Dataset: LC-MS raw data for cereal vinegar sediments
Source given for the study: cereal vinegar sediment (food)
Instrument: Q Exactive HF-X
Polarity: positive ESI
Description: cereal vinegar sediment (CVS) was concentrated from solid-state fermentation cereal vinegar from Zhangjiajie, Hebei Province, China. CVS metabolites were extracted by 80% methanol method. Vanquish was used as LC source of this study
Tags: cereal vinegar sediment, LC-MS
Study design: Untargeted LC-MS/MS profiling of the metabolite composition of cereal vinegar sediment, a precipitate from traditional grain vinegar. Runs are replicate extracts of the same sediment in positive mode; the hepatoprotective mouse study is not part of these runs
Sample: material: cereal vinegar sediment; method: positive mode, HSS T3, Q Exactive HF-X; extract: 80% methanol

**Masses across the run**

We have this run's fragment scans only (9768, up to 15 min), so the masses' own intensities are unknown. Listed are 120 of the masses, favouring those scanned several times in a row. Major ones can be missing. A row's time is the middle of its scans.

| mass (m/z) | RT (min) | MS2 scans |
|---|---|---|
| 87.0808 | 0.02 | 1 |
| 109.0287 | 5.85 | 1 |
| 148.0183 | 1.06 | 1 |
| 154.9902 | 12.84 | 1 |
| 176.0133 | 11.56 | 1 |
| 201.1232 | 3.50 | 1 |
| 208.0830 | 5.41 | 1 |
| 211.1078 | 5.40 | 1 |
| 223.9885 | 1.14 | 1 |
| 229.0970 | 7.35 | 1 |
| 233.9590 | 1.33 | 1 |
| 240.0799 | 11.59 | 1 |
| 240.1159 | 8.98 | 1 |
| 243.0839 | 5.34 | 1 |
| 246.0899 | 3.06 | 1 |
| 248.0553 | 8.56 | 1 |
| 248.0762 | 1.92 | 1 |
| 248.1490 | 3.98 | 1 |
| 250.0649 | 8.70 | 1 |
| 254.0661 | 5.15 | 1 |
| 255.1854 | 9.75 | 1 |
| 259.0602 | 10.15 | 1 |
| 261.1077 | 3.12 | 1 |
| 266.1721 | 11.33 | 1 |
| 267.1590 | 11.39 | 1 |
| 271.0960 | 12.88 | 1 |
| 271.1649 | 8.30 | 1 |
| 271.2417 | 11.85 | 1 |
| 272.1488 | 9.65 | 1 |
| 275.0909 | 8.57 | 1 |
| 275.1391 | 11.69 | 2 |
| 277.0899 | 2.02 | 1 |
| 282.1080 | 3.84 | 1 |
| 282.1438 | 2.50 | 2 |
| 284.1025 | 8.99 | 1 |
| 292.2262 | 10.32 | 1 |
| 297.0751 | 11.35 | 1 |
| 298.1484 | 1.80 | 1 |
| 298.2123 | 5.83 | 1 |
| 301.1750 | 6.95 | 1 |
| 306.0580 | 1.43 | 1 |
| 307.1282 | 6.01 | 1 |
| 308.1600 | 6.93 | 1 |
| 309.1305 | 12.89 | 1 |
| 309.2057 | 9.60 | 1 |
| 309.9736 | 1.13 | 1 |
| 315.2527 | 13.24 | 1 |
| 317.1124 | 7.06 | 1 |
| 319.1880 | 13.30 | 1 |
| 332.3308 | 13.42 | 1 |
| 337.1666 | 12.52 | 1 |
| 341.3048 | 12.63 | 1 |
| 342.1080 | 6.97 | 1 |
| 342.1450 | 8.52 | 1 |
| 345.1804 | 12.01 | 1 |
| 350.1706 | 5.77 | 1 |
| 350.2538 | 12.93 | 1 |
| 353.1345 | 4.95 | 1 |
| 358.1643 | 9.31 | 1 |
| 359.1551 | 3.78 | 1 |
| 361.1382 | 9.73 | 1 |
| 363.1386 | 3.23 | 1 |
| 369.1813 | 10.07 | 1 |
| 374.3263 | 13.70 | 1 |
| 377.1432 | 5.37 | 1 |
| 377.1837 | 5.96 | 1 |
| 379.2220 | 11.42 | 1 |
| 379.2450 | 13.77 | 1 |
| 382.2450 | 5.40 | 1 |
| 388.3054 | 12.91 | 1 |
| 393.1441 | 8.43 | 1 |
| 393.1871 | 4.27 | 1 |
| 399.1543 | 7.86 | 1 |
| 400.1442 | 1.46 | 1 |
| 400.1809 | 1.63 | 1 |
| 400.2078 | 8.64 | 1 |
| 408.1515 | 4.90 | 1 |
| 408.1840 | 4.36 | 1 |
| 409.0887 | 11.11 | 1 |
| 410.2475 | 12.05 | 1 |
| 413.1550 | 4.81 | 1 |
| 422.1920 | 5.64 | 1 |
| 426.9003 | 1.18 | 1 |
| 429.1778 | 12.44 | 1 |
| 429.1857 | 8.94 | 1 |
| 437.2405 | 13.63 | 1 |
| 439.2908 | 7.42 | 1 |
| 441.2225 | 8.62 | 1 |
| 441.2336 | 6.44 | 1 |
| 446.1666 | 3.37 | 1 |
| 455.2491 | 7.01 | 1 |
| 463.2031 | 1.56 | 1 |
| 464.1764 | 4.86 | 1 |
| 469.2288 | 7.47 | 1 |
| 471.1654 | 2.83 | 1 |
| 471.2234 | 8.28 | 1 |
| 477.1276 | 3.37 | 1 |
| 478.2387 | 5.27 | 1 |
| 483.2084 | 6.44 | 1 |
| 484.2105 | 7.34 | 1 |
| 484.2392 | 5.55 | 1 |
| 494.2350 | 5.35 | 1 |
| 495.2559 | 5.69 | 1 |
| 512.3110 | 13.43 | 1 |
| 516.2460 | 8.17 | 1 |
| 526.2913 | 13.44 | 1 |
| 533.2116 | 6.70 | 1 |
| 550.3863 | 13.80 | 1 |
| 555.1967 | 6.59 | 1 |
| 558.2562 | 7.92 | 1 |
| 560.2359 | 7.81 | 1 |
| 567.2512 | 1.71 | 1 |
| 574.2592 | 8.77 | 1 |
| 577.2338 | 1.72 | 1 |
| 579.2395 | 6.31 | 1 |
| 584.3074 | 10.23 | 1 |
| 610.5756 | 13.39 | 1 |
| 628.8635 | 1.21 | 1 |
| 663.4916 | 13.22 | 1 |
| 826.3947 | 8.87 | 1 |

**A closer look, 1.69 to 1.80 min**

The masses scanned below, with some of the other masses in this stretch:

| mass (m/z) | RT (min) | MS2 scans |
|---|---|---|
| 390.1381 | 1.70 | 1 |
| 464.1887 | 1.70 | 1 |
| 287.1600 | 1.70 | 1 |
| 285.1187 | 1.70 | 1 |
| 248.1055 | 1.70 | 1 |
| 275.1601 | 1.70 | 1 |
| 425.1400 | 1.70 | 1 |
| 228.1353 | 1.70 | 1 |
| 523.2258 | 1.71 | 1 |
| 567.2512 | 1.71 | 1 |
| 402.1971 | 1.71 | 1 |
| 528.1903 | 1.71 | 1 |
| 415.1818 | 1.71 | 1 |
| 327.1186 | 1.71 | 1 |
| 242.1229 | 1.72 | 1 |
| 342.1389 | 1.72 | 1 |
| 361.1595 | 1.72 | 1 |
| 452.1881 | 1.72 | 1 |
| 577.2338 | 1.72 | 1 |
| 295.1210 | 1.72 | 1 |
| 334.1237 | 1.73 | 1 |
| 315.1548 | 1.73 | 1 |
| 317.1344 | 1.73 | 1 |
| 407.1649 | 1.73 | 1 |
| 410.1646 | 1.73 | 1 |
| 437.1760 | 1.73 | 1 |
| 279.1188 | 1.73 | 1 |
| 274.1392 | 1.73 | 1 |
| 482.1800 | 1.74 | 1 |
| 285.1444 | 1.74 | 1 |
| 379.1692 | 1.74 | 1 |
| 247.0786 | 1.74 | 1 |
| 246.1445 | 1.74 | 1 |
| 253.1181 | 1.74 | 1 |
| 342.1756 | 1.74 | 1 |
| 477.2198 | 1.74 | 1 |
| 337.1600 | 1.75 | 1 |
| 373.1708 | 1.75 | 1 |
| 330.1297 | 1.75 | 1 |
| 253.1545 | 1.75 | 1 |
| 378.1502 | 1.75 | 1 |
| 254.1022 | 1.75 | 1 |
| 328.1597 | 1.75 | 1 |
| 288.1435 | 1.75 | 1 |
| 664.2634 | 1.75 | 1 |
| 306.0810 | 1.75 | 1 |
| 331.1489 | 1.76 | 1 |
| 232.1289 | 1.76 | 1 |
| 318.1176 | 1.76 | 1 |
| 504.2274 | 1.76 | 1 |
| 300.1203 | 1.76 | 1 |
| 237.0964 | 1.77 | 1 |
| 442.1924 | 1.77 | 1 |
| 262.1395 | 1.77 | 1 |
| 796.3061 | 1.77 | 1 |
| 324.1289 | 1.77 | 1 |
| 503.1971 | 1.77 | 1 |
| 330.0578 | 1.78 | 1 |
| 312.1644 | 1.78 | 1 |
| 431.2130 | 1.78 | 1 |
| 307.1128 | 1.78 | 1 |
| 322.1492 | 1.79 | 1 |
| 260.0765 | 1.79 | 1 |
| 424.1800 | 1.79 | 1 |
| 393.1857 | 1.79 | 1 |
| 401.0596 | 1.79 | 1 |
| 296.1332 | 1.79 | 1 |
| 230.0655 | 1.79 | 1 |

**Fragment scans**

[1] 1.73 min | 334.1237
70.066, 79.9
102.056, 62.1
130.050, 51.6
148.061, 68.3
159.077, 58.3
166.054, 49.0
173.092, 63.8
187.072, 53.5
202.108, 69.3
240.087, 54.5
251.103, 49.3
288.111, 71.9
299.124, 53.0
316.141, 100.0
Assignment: C12H20N3O8+; most likely C12H19N3O8 as [M+H]+. No structure assigned.
Annotated peaks:
  70.066 = C4H8N+
  102.056 = C4H8NO2+
  130.050 = C5H8NO3+
  148.061 = C5H10NO4+
  159.077 = C6H11N2O3+
  166.054 = C11H6N2+•
  173.092 = C7H13N2O3+
  187.072 = C7H11N2O4+
  202.108 = C9H16NO4+
  240.087 = C11H14NO5+

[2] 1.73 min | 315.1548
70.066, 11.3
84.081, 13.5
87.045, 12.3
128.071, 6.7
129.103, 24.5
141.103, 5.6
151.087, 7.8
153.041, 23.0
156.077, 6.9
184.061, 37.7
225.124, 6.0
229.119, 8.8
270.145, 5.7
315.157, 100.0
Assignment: By mass alone: 156.077 C6H10N3O2+, 151.087 C8H11N2O+, 141.103 C7H13N2O+, 129.103 C6H13N2O+, 128.071 C6H10NO2+, 87.045 C4H7O2+, 84.081 C5H10N+, 70.066 C4H8N+. Possible markers: 84.081 (lysine or pipecolate immonium), 70.066 (proline immonium).

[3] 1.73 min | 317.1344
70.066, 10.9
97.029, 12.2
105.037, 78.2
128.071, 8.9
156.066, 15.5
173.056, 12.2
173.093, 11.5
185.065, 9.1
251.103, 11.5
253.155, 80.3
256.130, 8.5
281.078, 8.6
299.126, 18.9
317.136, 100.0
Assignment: Mass differences fit H2O to 299.126. By mass alone: 173.093 C7H13N2O3+, 173.056 C6H9N2O4+, 156.066 C7H10NO3+, 128.071 C6H10NO2+, 97.029 C5H5O2+, 70.066 C4H8N+.

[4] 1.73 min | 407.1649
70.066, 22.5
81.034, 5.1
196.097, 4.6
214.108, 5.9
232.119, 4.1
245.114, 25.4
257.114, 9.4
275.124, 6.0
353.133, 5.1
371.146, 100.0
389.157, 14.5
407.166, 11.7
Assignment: C16H27N2O10+; most likely C16H26N2O10 as [M+H]+. No structure assigned.
Annotated peaks:
  70.066 = C4H8N+
  81.034 = C5H5O+
  196.097 = C10H14NO3+
  214.108 = C10H16NO4+
  232.119 = C10H18NO5+
  245.114 = C10H17N2O5+
  257.114 = C11H17N2O5+
  275.124 = C11H19N2O6+
  371.146 = C16H23N2O8+
  389.157 = C16H25N2O9+
  407.166 = C16H27N2O10+ (precursor)

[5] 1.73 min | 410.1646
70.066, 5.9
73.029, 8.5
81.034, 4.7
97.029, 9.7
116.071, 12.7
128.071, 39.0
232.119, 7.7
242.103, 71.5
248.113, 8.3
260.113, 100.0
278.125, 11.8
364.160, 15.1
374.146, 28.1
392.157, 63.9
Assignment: C16H28NO11+; most likely C16H27NO11 as [M+H]+. No structure assigned.
Annotated peaks:
  70.066 = C4H8N+
  73.029 = C3H5O2+
  81.034 = C5H5O+
  97.029 = C5H5O2+
  116.071 = C5H10NO2+
  128.071 = C6H10NO2+
  232.119 = C10H18NO5+
  242.103 = C11H16NO5+
  260.113 = C11H18NO6+
  278.125 = C11H20NO7+
  374.146 = C16H24NO9+
  392.157 = C16H26NO10+

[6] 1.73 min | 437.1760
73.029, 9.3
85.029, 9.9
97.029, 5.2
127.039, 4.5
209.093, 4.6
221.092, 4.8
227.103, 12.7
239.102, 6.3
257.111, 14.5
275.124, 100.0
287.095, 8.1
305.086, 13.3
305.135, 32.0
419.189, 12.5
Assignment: Tentative composition C17H29N2O11+.
Annotated peaks:
  73.029 = C3H5O2+
  85.029 = C4H5O2+
  97.029 = C5H5O2+
  127.039 = C6H7O3+
  209.093 = C10H13N2O3+
  221.092 = C11H13N2O3+
  227.103 = C10H15N2O4+
  275.124 = C11H19N2O6+
  305.135 = C12H21N2O7+

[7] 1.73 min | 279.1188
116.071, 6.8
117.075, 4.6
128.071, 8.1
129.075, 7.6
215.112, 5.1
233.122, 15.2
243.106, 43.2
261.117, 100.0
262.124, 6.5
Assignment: Tentative composition C10H19N2O7+. The call may need more than this one scan. Much of the strong signal is not assigned to this ion.

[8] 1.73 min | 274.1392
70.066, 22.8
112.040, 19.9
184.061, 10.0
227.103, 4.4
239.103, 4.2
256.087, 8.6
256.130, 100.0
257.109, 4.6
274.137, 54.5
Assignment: Composition C11H20N3O5+; not identified further.
Annotated peaks:
  70.066 = C4H8N+
  112.040 = C5H6NO2+
  184.061 = C8H10NO4+
  227.103 = C10H15N2O4+
  239.103 = C11H15N2O4+
  256.130 = C11H18N3O4+

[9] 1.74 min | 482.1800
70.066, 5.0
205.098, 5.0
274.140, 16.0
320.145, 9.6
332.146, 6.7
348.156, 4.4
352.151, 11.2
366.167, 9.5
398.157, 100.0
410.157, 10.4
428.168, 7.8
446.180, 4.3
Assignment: Ranked ion formulas (unconfirmed): C18H32N3O10S+, score 0.10.

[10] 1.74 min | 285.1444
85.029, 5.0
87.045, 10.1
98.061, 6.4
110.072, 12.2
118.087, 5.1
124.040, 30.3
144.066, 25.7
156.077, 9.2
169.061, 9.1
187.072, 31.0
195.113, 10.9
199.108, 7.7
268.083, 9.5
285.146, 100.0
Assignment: Ranked ion formulas (unconfirmed): C13H21N2O5+, score 0.84. The first would be C13H20N2O5 as [M+H]+. Under C13H21N2O5+: assigned ions: 199.108 C9H15N2O3+, 195.113 C10H15N2O2+, 187.072 C7H11N2O4+, 169.061 C7H9N2O3+, 144.066 C6H10NO3+, 124.040 C6H6NO2+, 118.087 C5H12NO2+, 98.061 C5H8NO+, 87.045 C4H7O2+, 85.029 C4H5O2+.

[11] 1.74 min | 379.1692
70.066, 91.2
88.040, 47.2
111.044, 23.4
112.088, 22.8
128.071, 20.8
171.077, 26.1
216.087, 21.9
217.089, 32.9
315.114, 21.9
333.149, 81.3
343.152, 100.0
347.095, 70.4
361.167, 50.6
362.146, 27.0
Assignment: By mass alone: 171.077 C7H11N2O3+, 128.071 C6H10NO2+, 112.088 C5H10N3+, 111.044 C6H7O2+, 88.040 C3H6NO2+.

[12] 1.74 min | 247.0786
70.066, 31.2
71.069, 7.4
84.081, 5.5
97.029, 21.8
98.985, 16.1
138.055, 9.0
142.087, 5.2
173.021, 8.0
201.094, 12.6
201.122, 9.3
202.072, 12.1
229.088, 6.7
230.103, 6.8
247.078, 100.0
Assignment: By mass alone: 142.087 C7H12NO2+, 138.055 C7H8NO2+, 97.029 C5H5O2+.

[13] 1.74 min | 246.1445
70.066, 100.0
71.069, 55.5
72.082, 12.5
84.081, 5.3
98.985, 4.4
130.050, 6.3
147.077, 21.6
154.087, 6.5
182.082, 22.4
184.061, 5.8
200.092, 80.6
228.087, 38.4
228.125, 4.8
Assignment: Tentative composition C10H20N3O4+.
Annotated peaks:
  70.066 = C4H8N+
  72.082 = C4H10N+
  84.081 = C5H10N+
  130.050 = C5H8NO3+
  147.077 = C5H11N2O3+
  154.087 = C8H12NO2+
  182.082 = C9H12NO3+
  200.092 = C9H14NO4+

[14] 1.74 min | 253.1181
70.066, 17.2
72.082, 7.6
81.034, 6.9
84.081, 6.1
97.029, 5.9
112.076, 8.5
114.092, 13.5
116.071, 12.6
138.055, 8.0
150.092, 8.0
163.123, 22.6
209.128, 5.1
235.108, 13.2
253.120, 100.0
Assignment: Composition C12H17N2O4+; not identified further.
Annotated peaks:
  70.066 = C4H8N+
  72.082 = C4H10N+
  81.034 = C5H5O+
  84.081 = C5H10N+
  97.029 = C5H5O2+
  112.076 = C6H10NO+
  114.092 = C6H12NO+
  116.071 = C5H10NO2+
  138.055 = C7H8NO2+
  150.092 = C9H12NO+
  163.123 = C10H15N2+
  209.128 = C11H17N2O2+
  235.108 = C12H15N2O3+
  253.120 = C12H17N2O4+ (precursor)

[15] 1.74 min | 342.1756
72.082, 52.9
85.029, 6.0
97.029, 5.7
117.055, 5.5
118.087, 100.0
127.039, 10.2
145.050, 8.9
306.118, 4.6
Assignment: Tentative composition C13H28NO9+. The call may need more than this one scan.
Annotated peaks:
  85.029 = C4H5O2+
  97.029 = C5H5O2+
  117.055 = C5H9O3+
  127.039 = C6H7O3+
  145.050 = C6H9O4+

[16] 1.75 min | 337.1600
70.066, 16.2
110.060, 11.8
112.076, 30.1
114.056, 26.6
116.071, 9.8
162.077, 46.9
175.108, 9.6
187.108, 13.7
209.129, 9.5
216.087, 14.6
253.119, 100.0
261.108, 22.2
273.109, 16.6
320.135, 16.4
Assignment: C13H25N2O8+; most likely C13H24N2O8 as [M+H]+. No structure assigned.
Annotated peaks:
  70.066 = C4H8N+
  110.060 = C6H8NO+
  112.076 = C6H10NO+
  114.056 = C5H8NO2+
  116.071 = C5H10NO2+
  162.077 = C6H12NO4+
  175.108 = C7H15N2O3+
  187.108 = C8H15N2O3+
  209.129 = C11H17N2O2+
  216.087 = C9H14NO5+
  253.119 = C12H17N2O4+
  261.108 = C10H17N2O6+
  273.109 = C11H17N2O6+
  320.135 = C13H22NO8+

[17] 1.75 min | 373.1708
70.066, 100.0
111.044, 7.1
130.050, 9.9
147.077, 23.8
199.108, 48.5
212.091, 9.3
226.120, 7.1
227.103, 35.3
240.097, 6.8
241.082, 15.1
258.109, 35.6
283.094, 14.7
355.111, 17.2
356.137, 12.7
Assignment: C15H25N4O7+; most likely C15H24N4O7 as [M+H]+. No structure assigned. Likely class: Carboxylic acids and derivatives.
Annotated peaks:
  70.066 = C4H8N+
  111.044 = C6H7O2+
  130.050 = C5H8NO3+
  147.077 = C5H11N2O3+
  199.108 = C9H15N2O3+
  226.120 = C10H16N3O3+
  227.103 = C10H15N2O4+
  241.082 = C10H13N2O5+
  258.109 = C10H16N3O5+
  283.094 = C12H15N2O6+

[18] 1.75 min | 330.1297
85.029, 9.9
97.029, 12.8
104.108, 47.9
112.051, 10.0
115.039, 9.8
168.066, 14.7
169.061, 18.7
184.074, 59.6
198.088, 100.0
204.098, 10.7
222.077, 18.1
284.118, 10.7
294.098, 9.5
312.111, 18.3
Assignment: Mass differences fit C5H8O4 to 198.088. By mass alone: 169.061 C7H9N2O3+, 115.039 C5H7O3+, 112.051 C4H6N3O+, 104.108 C5H14NO+, 97.029 C5H5O2+, 85.029 C4H5O2+. Possible markers: 104.108 (choline). Ranked ion formulas (unconfirmed): C13H20N3O7+, score 0.15.

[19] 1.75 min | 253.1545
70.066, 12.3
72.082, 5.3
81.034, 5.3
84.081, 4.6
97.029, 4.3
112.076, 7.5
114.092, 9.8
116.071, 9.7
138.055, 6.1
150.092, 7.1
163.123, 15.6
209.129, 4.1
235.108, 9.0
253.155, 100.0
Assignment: Tentative composition C13H21N2O3+. The call may need more than this one scan.
Annotated peaks:
  70.066 = C4H8N+
  72.082 = C4H10N+
  81.034 = C5H5O+
  84.081 = C5H10N+
  97.029 = C5H5O2+
  112.076 = C6H10NO+
  114.092 = C6H12NO+
  116.071 = C5H10NO2+
  138.055 = C7H8NO2+
  150.092 = C9H12NO+
  163.123 = C10H15N2+
  209.129 = C11H17N2O2+
  253.155 = C13H21N2O3+ (precursor)

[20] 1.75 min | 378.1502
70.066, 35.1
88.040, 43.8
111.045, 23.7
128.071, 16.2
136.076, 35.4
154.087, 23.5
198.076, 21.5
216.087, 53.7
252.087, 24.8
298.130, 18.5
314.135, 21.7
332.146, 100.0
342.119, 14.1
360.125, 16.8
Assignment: Tentative composition C14H24N3O9+. This ion alone may not settle the call.
Annotated peaks:
  70.066 = C4H8N+
  88.040 = C3H6NO2+
  111.045 = C6H7O2+
  128.071 = C6H10NO2+
  136.076 = C8H10NO+
  154.087 = C8H12NO2+
  198.076 = C9H12NO4+
  216.087 = C9H14NO5+
  252.087 = C12H14NO5+
  332.146 = C13H22N3O7+

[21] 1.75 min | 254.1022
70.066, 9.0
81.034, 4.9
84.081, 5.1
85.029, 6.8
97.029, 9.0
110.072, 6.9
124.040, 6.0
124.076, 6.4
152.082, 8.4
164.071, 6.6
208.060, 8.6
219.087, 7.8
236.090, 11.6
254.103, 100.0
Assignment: Tentative composition C12H16NO5+.
Annotated peaks:
  70.066 = C4H8N+
  81.034 = C5H5O+
  84.081 = C5H10N+
  85.029 = C4H5O2+
  97.029 = C5H5O2+
  124.040 = C6H6NO2+
  124.076 = C7H10NO+
  164.071 = C9H10NO2+
  254.103 = C12H16NO5+ (precursor)

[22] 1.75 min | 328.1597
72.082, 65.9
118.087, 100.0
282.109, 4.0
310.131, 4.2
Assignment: Tentative composition C12H26NO9+. This ion alone may not settle the call.
Annotated peaks:
  72.082 = C4H10N+
  118.087 = C5H12NO2+

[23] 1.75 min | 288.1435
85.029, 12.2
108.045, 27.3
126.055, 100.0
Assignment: Composition C13H22NO6+; not identified further.
Annotated peaks:
  85.029 = C4H5O2+
  108.045 = C6H6NO+
  126.055 = C6H8NO2+

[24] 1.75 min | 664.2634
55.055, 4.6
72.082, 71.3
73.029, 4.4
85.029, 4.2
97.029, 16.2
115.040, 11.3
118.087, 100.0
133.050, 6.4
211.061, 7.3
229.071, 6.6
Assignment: By mass alone: 133.050 C5H9O4+, 118.087 C5H12NO2+, 115.040 C5H7O3+, 97.029 C5H5O2+, 72.082 C4H10N+. Ranked ion formulas (unconfirmed): C25H46NO19+, score 0.14.

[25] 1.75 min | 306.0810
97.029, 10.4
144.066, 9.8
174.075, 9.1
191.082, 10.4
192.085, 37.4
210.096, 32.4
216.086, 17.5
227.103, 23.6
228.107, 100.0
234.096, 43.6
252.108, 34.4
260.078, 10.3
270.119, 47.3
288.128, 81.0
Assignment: Mass differences fit CH2O2 to 260.078. By mass alone: 144.066 C6H10NO3+, 97.029 C5H5O2+.

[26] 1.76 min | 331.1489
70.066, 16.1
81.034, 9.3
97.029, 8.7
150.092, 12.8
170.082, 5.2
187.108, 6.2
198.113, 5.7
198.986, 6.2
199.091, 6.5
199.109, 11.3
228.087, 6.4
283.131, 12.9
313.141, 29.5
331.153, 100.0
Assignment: Tentative composition C14H23N2O7+. This ion alone may not settle the call.
Annotated peaks:
  70.066 = C4H8N+
  81.034 = C5H5O+
  97.029 = C5H5O2+
  150.092 = C9H12NO+
  170.082 = C8H12NO3+
  187.108 = C8H15N2O3+
  198.113 = C10H16NO3+
  199.109 = C9H15N2O3+
  228.087 = C10H14NO5+
  283.131 = C13H19N2O5+
  313.141 = C14H21N2O6+
  331.153 = C14H23N2O7+ (precursor)

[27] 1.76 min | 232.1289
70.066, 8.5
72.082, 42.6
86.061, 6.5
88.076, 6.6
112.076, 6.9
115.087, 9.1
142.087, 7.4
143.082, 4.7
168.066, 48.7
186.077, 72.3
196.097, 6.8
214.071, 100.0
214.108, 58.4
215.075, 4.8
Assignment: C9H18N3O4+; most likely C9H17N3O4 as [M+H]+. No structure assigned.
Annotated peaks:
  70.066 = C4H8N+
  72.082 = C4H10N+
  86.061 = C4H8NO+
  88.076 = C4H10NO+
  112.076 = C6H10NO+
  115.087 = C5H11N2O+
  142.087 = C7H12NO2+
  143.082 = C6H11N2O2+
  168.066 = C8H10NO3+
  186.077 = C8H12NO4+

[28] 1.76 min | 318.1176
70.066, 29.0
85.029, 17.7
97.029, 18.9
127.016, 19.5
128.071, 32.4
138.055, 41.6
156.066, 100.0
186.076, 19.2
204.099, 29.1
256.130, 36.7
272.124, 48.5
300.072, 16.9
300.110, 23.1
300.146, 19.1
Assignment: Mass differences fit C5H8O4 to 186.076, C6H10O5 to 156.066, C6H12O6 to 138.055. By mass alone: 156.066 C7H10NO3+, 138.055 C7H8NO2+, 128.071 C6H10NO2+, 97.029 C5H5O2+, 85.029 C4H5O2+, 70.066 C4H8N+. Possible markers: 70.066 (proline immonium).

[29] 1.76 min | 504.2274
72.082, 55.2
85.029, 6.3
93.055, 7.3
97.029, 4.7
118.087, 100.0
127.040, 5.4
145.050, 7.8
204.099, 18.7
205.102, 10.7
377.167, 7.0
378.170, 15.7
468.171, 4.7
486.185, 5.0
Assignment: By mass alone: 145.050 C6H9O4+, 127.040 C6H7O3+, 118.087 C5H12NO2+, 93.055 C3H9O3+, 85.029 C4H5O2+, 72.082 C4H10N+.

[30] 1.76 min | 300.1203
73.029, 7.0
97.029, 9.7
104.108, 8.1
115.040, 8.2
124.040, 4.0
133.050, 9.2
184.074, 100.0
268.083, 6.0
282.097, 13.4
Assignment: Probably LPC 2:0, C10H22NO7P, as [M+H]+. A better scan would help confirm this.
Annotated peaks:
  73.029 = C3H5O2+
  97.029 = C5H5O2+
  104.108 = C5H14NO+
  115.040 = C5H7O3+
  124.040 = C6H6NO2+
  133.050 = C5H9O4+
  184.074 = C5H15NO4P+

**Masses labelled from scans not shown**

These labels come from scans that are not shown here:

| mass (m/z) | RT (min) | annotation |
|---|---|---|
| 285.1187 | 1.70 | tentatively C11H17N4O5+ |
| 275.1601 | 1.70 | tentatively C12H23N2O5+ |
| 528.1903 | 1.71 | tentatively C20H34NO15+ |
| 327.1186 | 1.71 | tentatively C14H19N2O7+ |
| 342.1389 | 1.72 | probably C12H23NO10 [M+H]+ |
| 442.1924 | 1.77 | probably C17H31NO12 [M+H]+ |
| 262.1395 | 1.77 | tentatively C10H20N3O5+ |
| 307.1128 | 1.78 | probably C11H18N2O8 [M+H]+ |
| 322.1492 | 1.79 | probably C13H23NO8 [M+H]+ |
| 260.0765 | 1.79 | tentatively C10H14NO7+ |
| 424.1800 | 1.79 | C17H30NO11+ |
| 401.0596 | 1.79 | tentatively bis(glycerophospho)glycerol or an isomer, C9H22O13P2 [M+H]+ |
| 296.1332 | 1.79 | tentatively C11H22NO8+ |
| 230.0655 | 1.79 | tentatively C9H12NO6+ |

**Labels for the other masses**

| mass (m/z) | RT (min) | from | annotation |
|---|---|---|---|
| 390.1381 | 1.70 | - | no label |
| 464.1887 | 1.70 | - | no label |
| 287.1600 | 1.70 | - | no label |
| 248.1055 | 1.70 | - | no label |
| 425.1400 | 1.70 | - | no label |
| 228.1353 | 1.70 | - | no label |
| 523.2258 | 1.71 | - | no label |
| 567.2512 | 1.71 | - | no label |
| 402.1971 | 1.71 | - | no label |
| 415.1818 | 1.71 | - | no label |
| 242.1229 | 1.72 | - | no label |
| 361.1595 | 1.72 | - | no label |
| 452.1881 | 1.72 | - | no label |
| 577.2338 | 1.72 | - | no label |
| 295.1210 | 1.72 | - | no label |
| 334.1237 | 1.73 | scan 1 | probably C12H19N3O8 [M+H]+ |
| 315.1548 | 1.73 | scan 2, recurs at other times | no label (perhaps background, or a peak's tail) |
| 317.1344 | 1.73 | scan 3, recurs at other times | no label (perhaps background, or a peak's tail) |
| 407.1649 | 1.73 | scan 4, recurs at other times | probably C16H26N2O10 [M+H]+ (perhaps background, or a peak's tail) |
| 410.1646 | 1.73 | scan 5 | probably C16H27NO11 [M+H]+ |
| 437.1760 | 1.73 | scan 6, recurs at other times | tentatively C17H29N2O11+ (perhaps background, or a peak's tail) |
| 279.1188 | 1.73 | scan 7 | tentatively C10H19N2O7+ (the spectrum may be mixed) |
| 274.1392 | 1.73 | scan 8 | C11H20N3O5+ |
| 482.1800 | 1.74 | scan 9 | no label |
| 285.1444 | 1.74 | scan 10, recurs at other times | no label (perhaps background, or a peak's tail) |
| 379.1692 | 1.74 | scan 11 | no label |
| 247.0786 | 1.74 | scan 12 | no label |
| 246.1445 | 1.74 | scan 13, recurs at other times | tentatively C10H20N3O4+ (perhaps background, or a peak's tail) |
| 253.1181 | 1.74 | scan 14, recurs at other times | C12H17N2O4+ (perhaps background, or a peak's tail) |
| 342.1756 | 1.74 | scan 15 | tentatively C13H28NO9+ |
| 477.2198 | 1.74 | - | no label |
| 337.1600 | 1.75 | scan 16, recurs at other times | probably C13H24N2O8 [M+H]+ (perhaps background, or a peak's tail) |
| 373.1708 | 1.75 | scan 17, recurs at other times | probably C15H24N4O7 [M+H]+ (perhaps background, or a peak's tail) |
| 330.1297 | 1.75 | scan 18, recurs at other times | no label (perhaps background, or a peak's tail) |
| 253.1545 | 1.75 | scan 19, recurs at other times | tentatively C13H21N2O3+ (perhaps background, or a peak's tail) |
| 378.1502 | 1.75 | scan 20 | tentatively C14H24N3O9+ |
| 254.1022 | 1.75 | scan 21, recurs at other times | tentatively C12H16NO5+ (perhaps background, or a peak's tail) |
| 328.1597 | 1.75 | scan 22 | tentatively C12H26NO9+ |
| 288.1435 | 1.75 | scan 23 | C13H22NO6+ |
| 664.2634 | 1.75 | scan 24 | no label |
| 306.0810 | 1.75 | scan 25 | no label |
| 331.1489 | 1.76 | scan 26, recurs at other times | tentatively C14H23N2O7+ (perhaps background, or a peak's tail) |
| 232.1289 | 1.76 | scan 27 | probably C9H17N3O4 [M+H]+ |
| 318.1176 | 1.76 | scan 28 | no label |
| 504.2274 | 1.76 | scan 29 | no label |
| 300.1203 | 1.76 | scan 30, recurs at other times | likely LPC 2:0, C10H22NO7P [M+H]+, often an added standard (perhaps background, or a peak's tail) |
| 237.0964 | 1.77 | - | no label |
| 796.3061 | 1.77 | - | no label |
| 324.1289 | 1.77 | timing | probably [M+H-H2O]+ of the molecule that gives 342.1389 (C12H23NO10) |
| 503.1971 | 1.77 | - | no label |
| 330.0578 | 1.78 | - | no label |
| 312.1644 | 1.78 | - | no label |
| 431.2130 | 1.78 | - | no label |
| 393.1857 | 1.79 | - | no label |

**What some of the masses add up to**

- At 1.72 min, 2 masses probably come from one molecule, C12H23NO10: 342.1389 [M+H]+ and 324.1289 [M+H-H2O]+.